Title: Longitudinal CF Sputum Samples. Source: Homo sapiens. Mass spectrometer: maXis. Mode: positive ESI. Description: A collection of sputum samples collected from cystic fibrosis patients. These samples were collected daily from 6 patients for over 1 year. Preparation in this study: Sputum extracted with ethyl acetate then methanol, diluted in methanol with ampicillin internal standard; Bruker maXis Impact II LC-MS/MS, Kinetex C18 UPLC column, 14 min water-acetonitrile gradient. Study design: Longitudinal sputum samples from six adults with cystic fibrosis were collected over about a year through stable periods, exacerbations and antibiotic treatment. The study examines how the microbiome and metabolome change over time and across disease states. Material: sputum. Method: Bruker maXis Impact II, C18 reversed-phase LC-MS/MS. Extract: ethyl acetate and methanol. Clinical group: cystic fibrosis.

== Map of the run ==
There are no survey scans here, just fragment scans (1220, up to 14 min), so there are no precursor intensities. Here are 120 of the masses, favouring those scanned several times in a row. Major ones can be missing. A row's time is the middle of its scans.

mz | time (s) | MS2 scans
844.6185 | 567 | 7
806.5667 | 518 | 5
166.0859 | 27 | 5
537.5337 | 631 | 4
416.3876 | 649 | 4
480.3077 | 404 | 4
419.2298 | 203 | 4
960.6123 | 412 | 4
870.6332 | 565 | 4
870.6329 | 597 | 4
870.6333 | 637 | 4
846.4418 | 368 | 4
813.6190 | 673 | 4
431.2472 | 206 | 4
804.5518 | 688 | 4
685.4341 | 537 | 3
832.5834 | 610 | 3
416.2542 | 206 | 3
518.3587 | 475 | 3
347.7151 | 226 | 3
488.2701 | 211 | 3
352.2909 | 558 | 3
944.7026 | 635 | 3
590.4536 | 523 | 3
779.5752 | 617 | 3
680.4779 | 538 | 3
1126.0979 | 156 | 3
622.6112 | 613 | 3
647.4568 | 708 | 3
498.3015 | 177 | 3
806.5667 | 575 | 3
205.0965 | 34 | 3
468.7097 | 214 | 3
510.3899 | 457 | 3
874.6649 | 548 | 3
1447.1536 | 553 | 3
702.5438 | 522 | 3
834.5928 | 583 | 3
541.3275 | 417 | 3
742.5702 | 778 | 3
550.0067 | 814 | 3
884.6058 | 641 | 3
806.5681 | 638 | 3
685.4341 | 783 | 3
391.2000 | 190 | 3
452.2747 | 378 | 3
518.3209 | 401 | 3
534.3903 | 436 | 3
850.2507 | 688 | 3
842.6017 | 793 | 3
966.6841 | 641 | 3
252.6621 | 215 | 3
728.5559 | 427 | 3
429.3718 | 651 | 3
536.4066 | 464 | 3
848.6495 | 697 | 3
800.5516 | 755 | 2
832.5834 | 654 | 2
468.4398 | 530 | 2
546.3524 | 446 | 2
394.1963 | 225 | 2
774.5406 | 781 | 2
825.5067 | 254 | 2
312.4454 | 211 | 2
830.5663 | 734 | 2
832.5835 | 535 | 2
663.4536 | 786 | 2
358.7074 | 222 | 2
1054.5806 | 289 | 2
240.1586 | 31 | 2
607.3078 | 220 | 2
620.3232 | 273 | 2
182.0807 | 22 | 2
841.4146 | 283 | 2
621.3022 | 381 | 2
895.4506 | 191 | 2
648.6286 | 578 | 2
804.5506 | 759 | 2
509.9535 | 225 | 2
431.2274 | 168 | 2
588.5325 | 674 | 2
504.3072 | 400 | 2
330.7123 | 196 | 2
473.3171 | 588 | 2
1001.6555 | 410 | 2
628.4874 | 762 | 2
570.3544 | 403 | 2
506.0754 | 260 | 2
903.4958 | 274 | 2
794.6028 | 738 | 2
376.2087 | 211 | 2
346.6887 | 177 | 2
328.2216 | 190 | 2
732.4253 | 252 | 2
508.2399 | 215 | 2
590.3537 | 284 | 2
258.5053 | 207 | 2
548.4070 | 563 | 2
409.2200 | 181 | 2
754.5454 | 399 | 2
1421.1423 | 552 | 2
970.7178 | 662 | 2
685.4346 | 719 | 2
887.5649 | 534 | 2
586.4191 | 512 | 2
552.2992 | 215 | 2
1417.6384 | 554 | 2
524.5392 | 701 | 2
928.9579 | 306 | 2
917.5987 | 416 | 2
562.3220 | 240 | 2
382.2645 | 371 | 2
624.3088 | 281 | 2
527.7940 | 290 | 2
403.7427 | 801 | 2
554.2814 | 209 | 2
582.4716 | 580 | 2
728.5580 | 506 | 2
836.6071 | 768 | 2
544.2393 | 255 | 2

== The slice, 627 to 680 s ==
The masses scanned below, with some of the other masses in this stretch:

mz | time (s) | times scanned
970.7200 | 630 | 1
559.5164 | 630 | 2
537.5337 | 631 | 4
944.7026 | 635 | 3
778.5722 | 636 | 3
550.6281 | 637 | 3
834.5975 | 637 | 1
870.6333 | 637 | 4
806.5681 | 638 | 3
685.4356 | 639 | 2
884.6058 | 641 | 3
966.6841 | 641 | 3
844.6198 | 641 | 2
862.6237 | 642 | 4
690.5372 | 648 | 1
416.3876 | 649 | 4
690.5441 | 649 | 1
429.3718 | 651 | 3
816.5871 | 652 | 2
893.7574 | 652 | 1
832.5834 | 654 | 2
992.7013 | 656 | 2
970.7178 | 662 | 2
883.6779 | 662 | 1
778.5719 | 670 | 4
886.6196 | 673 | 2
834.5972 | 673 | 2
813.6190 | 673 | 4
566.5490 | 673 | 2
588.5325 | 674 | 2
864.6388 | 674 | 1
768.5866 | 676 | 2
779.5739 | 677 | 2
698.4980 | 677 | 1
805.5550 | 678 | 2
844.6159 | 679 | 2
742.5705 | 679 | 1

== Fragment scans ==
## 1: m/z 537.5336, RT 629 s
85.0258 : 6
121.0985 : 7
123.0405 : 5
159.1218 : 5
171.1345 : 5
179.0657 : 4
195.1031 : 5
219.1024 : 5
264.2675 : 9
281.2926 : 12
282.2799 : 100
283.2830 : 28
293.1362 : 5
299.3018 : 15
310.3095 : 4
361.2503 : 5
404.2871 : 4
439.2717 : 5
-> Best ion formula, uncertain: C34H69N2O2+.

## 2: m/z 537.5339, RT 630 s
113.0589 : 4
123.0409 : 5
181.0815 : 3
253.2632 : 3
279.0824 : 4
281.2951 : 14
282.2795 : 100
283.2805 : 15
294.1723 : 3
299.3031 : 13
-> Best ion formula, uncertain: C34H69N2O2+.

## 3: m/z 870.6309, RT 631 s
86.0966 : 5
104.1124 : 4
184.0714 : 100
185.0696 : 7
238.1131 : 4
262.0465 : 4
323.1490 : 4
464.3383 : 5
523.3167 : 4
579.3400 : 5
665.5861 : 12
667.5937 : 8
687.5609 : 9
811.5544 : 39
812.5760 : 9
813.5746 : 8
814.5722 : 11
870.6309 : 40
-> Best ion formula, uncertain: C50H90NNaO7P+. Another ion of the same compound would help confirm this. Estimated probability 0.73.
Peaks:
- 870.6309: C50H90NNaO7P+ precursor
- 813.5746: C47H83NaO7P+ (loss of C3H7N)
- 665.5861: C45H77O3+
- 579.3400: C30H53NaO7P+
- 523.3167: C29H48O6P+
- 86.0966: C5H12N+

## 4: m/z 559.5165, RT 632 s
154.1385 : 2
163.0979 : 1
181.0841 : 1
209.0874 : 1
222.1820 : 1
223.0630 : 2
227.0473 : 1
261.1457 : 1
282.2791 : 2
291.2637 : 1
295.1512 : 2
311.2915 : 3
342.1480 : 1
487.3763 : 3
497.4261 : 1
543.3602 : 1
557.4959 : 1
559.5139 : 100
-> Composition C34H68N2NaO2+; not identified further. Another ion of the same compound would help confirm this.

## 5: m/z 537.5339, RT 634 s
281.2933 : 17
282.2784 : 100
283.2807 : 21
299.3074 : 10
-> Likely formula C34H68N2O2 ([M+H]+, ion C34H69N2O2+). This scan alone may not settle the call. Estimated probability 0.93.
Peaks:
- 282.2784: C18H36NO+
- 281.2933: C18H37N2+
Possible structures for C34H68N2O2 [M+H]+ (probability):
- N-[2-(hexadecanoylamino)ethyl]hexadecanamide, CCCCCCCCCCCCCCCC(=O)NCCNC(=O)CCCCCCCCCCCCCCC: 0.45
- other: 0.55

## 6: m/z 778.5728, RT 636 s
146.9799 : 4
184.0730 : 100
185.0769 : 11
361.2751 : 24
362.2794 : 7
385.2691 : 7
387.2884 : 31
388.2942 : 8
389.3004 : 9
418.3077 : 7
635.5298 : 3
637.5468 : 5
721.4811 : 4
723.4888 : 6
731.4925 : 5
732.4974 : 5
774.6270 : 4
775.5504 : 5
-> Likely formula C45H80NO7P ([M+H]+, ion C45H81NO7P+). Estimated probability 0.92.
Peaks:
- 387.2884: C25H39O3+
- 385.2691: C18H42O6P+
- 361.2751: C26H35N+•
- 184.0730: C5H15NO4P+

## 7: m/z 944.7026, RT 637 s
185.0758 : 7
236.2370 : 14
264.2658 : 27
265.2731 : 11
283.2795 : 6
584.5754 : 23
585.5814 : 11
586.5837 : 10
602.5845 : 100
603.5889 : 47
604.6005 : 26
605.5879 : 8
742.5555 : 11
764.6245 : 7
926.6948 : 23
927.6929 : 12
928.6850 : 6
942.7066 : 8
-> Likely formula C52H97NO13 ([M+H]+, ion C52H98NO13+). Estimated probability 0.94.
Peaks:
- 742.5555: C42H78O10+•
- 604.6005: C40H78NO2+
- 602.5845: C40H76NO2+
- 584.5754: C40H74NO+
- 236.2370: C16H30N+

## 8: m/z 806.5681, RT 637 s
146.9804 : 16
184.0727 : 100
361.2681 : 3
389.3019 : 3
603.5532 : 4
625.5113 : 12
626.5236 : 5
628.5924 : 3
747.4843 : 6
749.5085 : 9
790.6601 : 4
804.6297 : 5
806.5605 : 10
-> Likely formula C46H80NO8P ([M+H]+, ion C46H81NO8P+). Estimated probability 0.90.
Peaks:
- 749.5085: C43H74O8P+ (loss of C3H7N)
- 626.5236: C37H73NO4P+
- 184.0727: C5H15NO4P+

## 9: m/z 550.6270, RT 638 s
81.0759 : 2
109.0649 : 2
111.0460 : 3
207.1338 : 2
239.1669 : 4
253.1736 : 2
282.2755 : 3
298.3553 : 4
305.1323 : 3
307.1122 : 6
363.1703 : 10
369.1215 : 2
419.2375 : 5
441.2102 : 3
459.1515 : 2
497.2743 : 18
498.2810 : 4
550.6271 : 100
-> Best ion formula, uncertain: C38H80N+.

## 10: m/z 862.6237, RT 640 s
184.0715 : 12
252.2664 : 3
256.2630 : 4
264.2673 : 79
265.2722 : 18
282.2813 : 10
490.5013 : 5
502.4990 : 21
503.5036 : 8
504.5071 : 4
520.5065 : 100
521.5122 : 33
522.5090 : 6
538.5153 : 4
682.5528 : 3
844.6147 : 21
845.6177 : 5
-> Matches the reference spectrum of Hex2Cer 18:1;O2/16:0: C46H87NO13, ion [M+H]+.
Peaks:
- 520.5065: C34H66NO2+
- 264.2673: C18H34N+
- 256.2630: C16H34NO+

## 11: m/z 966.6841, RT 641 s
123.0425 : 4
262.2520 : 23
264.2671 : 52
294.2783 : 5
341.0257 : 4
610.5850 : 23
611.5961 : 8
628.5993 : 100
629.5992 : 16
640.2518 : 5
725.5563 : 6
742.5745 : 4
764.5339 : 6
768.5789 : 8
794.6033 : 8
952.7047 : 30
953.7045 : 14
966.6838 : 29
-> Probably Hex2Cer 40:2;O2, C52H97NO13, as [M+Na]+. Another ion of the same compound would help confirm this. Estimated probability 0.77.
Peaks:
- 966.6838: C52H97NNaO13+ precursor
- 768.5789: C40H82NO12+
- 611.5961: C39H79O4+
- 294.2783: C19H36NO+
- 264.2671: C18H34N+
- 262.2520: C18H32N+

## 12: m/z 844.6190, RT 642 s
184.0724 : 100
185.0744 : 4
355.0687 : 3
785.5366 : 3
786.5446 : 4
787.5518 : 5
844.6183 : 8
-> Best ion formula, uncertain: C48H88NNaO7P+. Estimated probability 0.52.

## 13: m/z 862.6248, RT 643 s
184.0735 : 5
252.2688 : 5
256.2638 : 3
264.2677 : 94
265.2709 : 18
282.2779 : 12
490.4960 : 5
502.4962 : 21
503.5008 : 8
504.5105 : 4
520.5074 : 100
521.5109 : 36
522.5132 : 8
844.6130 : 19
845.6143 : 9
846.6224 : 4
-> Lipid Hex2Cer 18:1;O2/16:0 (C46H87NO13, [M+H]+), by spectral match.
Peaks:
- 844.6130: C46H86NO12+ (loss of H2O)
- 520.5074: C34H66NO2+
- 504.5105: C34H66NO+
- 502.4962: C34H64NO+
- 490.4960: C33H64NO+
- 282.2779: C18H36NO+
- 264.2677: C18H34N+

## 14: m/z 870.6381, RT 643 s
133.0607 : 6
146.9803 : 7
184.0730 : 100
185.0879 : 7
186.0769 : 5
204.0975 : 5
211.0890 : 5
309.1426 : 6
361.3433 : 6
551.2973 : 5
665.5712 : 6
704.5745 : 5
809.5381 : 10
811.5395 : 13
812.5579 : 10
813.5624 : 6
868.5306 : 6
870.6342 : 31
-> Best ion formula, uncertain: C52H89NO7P+. This scan alone may not settle the call. Estimated probability 0.59.
Peaks:
- 870.6342: C52H89NO7P+ precursor
- 812.5579: C48H79NO7P+ (loss of C4H10)
- 704.5745: C50H74NO+
- 184.0730: C5H15NO4P+

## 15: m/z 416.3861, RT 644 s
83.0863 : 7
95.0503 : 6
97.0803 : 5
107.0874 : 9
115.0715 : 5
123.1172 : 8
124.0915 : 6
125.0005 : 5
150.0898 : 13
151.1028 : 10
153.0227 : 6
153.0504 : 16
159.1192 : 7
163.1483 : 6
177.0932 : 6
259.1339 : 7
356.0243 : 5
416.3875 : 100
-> Best ion formula, uncertain: C28H50NO+. This scan alone may not settle the call.

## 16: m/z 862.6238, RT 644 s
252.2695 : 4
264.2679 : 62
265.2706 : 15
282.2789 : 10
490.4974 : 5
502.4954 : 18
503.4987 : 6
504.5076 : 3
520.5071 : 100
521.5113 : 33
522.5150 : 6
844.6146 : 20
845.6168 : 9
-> C46H87NO13, seen as [M+H]+: Hex2Cer 18:1;O2/16:0. Double-bond positions are not determined.
Peaks:
- 520.5071: C34H66NO2+
- 502.4954: C34H64NO+
- 490.4974: C33H64NO+
- 282.2789: C18H36NO+
- 264.2679: C18H34N+

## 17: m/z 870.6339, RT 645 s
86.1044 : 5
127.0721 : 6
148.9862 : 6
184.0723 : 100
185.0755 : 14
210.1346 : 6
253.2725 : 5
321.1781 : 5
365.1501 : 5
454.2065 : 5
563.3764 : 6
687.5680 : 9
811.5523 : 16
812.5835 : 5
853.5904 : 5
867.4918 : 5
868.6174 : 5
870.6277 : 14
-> Best ion formula, uncertain: C52H89NO7P+. Estimated probability 0.64. Likely class: Glycerophospholipids.
Peaks:
- 870.6277: C52H89NO7P+ precursor
- 365.1501: C19H26O5P+
- 184.0723: C5H15NO4P+

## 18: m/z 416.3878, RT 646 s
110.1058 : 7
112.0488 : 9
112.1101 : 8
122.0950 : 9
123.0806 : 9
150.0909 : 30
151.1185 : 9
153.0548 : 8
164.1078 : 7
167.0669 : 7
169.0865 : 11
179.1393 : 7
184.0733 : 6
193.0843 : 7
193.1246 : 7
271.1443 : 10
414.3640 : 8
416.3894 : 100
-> Best ion formula, uncertain: C28H50NO+. This scan alone may not settle the call.

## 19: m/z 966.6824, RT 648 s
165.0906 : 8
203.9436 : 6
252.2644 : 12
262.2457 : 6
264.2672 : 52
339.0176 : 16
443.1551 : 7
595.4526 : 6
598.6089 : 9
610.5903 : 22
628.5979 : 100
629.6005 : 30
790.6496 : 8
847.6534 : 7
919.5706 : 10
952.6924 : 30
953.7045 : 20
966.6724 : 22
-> Probably Hex2Cer 42:5;O2, C54H95NO13, as [M+H]+. This scan alone may not settle the call. Estimated probability 0.72.
Peaks:
- 610.5903: C42H76NO+
- 339.0176: C10H11O13+
- 264.2672: C18H34N+
- 165.0906: C10H13O2+

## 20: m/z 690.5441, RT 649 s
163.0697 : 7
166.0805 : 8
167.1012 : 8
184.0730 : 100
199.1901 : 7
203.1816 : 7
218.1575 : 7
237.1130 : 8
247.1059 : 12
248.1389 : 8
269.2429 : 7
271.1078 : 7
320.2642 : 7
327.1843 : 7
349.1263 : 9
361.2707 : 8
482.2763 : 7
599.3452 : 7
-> Level 3: PC O-30:1 | C38H76NO7P | [M+H]+. Sum composition; the individual chains are not resolved.
Peaks:
- 271.1078: C13H20O4P+
- 184.0730: C5H15NO4P+

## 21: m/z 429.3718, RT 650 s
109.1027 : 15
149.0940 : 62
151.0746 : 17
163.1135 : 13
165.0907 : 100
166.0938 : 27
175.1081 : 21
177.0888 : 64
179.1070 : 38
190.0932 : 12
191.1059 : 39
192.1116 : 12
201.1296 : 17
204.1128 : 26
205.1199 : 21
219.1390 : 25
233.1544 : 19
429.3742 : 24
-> Composition C29H49O2+; not identified further.

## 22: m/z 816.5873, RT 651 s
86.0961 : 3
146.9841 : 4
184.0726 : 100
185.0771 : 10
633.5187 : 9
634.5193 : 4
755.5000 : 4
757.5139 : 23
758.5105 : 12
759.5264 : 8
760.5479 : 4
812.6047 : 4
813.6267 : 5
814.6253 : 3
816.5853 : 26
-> Best ion formula, uncertain: C46H84NNaO7P+. Estimated probability 0.66. Likely class: Glycerophospholipids.
Peaks:
- 816.5853: C46H84NNaO7P+ precursor
- 759.5264: C43H77NaO7P+ (loss of C3H7N)
- 757.5139: C43H75NaO7P+ (loss of C3H9N)

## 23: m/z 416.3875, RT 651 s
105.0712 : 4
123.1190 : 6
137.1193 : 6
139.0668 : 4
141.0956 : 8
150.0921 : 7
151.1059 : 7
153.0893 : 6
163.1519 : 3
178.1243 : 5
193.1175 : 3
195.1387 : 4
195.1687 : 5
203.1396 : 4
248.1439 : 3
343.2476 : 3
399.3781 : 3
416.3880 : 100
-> Best ion formula, uncertain: C28H50NO+. This scan alone may not settle the call.

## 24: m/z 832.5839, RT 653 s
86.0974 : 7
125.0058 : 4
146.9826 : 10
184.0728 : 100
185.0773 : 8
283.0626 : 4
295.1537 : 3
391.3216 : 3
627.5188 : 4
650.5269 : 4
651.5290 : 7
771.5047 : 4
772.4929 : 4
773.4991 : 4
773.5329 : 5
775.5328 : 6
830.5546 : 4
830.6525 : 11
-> Best ion formula, uncertain: C48H83NO8P+. Estimated probability 0.58.
Peaks:
- 651.5290: C36H76O7P+
- 650.5269: C46H68NO+
- 184.0728: C5H15NO4P+

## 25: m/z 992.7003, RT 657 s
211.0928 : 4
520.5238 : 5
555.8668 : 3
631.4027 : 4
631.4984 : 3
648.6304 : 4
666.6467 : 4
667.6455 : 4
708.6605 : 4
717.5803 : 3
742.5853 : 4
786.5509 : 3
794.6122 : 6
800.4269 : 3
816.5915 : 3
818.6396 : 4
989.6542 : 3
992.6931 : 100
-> Best ion formula, uncertain: C54H99NNaO13+. Another ion of the same compound would help confirm this.

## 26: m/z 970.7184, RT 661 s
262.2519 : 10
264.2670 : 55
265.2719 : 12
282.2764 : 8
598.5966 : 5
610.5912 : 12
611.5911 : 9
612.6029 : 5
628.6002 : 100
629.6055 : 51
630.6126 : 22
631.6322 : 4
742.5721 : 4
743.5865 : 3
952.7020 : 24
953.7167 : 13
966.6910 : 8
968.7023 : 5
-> Likely formula C54H99NO13 ([M+H]+, ion C54H100NO13+). Estimated probability 0.96.
Peaks:
- 952.7020: C54H98NO12+ (loss of H2O)
- 629.6055: C39H81O5+
- 628.6002: C42H78NO2+
- 610.5912: C42H76NO+
- 264.2670: C18H34N+
- 262.2519: C18H32N+

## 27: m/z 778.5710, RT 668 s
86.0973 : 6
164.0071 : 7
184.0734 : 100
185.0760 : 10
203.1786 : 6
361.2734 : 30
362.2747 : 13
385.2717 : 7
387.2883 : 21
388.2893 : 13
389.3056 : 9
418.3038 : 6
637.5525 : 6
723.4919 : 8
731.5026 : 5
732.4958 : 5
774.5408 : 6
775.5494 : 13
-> Composition C45H81NO7P+; not identified further. Estimated probability 0.96.
Peaks:
- 637.5525: C43H73O3+
- 387.2883: C25H39O3+
- 385.2717: C25H37O3+
- 361.2734: C23H37O3+
- 203.1786: C15H23+
- 184.0734: C5H15NO4P+

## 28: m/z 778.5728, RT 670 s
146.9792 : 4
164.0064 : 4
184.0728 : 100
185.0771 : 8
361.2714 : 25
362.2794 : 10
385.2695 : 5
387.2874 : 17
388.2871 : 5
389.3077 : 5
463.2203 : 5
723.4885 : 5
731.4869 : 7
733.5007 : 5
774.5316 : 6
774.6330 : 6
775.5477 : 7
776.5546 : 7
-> Likely formula C45H80NO7P ([M+H]+, ion C45H81NO7P+). Estimated probability 0.91. Likely class: Glycerophospholipids.
Peaks:
- 387.2874: C25H39O3+
- 385.2695: C18H42O6P+
- 362.2794: C19H41NO3P+
- 361.2714: C23H37O3+
- 184.0728: C5H15NO4P+

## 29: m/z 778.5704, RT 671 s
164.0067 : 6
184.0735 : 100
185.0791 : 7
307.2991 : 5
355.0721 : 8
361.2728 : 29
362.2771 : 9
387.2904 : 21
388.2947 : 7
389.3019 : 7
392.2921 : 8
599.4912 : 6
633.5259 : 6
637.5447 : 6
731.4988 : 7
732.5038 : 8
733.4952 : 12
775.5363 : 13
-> Composition C45H81NO7P+; not identified further. Estimated probability 0.96. Likely class: Glycerophospholipids.
Peaks:
- 392.2921: C20H43NO4P+
- 387.2904: C28H37N+•
- 361.2728: C23H37O3+
- 307.2991: C21H39O+
- 184.0735: C5H15NO4P+

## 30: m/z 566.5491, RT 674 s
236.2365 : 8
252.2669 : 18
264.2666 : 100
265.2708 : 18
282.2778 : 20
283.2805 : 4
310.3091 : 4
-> ceramide; Cer 18:1;O2/18:0; C36H71NO3; [M+H]+.
Peaks:
- 310.3091: C20H40NO+
- 282.2778: C18H36NO+
- 252.2669: C17H34N+
- 236.2365: C16H30N+

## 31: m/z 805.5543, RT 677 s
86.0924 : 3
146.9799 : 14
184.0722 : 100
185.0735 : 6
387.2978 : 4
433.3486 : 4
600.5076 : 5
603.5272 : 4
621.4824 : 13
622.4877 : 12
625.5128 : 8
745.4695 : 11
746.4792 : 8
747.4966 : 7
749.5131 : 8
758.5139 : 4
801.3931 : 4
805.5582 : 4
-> Probably PC 38:7, C46H78NO8P, as [M+H]+. The selected precursor is its M+1 isotope peak. Estimated probability 0.71.

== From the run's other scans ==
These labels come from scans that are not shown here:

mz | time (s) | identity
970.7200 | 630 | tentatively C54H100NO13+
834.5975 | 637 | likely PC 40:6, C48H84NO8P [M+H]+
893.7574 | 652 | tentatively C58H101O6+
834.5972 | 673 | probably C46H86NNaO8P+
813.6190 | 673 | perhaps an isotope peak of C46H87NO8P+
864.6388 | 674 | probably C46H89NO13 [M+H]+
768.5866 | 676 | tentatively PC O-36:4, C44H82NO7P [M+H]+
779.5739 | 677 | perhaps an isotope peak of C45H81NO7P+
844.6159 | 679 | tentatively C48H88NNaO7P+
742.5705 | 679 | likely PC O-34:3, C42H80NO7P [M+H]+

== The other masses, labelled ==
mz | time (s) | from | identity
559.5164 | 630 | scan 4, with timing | probably [M+Na]+ of the molecule that gives 537.5337 (C34H68N2O2)
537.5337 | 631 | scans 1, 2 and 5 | probably C34H68N2O2 [M+H]+
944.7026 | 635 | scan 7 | probably C52H97NO13 [M+H]+
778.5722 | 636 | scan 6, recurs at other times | probably C45H80NO7P [M+H]+ (perhaps background, or a peak's tail)
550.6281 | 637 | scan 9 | tentatively C38H80N+
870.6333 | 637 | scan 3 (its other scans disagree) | tentatively C50H90NNaO7P+
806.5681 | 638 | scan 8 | probably C46H80NO8P [M+H]+
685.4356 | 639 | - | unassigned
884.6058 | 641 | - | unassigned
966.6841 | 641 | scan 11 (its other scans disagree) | likely Hex2Cer 40:2;O2, C52H97NO13 [M+Na]+
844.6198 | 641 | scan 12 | tentatively C48H88NNaO7P+
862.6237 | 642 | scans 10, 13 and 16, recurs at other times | putatively Hex2Cer 18:1;O2/16:0, C46H87NO13 [M+H]+ (perhaps background, or a peak's tail)
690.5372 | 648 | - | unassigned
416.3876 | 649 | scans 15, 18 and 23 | tentatively C28H50NO+
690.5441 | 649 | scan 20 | PC O-30:1, C38H76NO7P [M+H]+
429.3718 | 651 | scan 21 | probably C29H49O2+
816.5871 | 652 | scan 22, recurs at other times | tentatively C46H84NNaO7P+ (perhaps background, or a peak's tail)
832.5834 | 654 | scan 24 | tentatively C48H83NO8P+
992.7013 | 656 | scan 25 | tentatively C54H99NNaO13+
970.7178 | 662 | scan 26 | probably C54H99NO13 [M+H]+
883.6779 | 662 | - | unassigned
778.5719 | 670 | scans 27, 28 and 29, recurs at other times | probably C45H80NO7P [M+H]+ (perhaps background, or a peak's tail)
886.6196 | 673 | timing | probably [M+Na]+ of the molecule that gives 864.6388 (C46H89NO13)
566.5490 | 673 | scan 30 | Cer 18:1;O2/18:0, C36H71NO3 [M+H]+
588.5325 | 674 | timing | probably [M+Na]+ of the molecule that gives 566.5490 (Cer 18:1;O2/18:0)
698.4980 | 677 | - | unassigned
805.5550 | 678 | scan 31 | perhaps an isotope peak of C46H79NO8P+

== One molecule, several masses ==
- At 631 s, 2 masses probably come from one molecule, C34H68N2O2: 537.5337 [M+H]+ and 559.5164 [M+Na]+.
- At 673 s, 2 masses probably come from one molecule, Cer 18:1;O2/18:0 (C36H71NO3): 566.5490 [M+H]+ and 588.5325 [M+Na]+.
- At 674 s, 2 masses probably come from one molecule, C46H89NO13: 864.6388 [M+H]+ and 886.6196 [M+Na]+.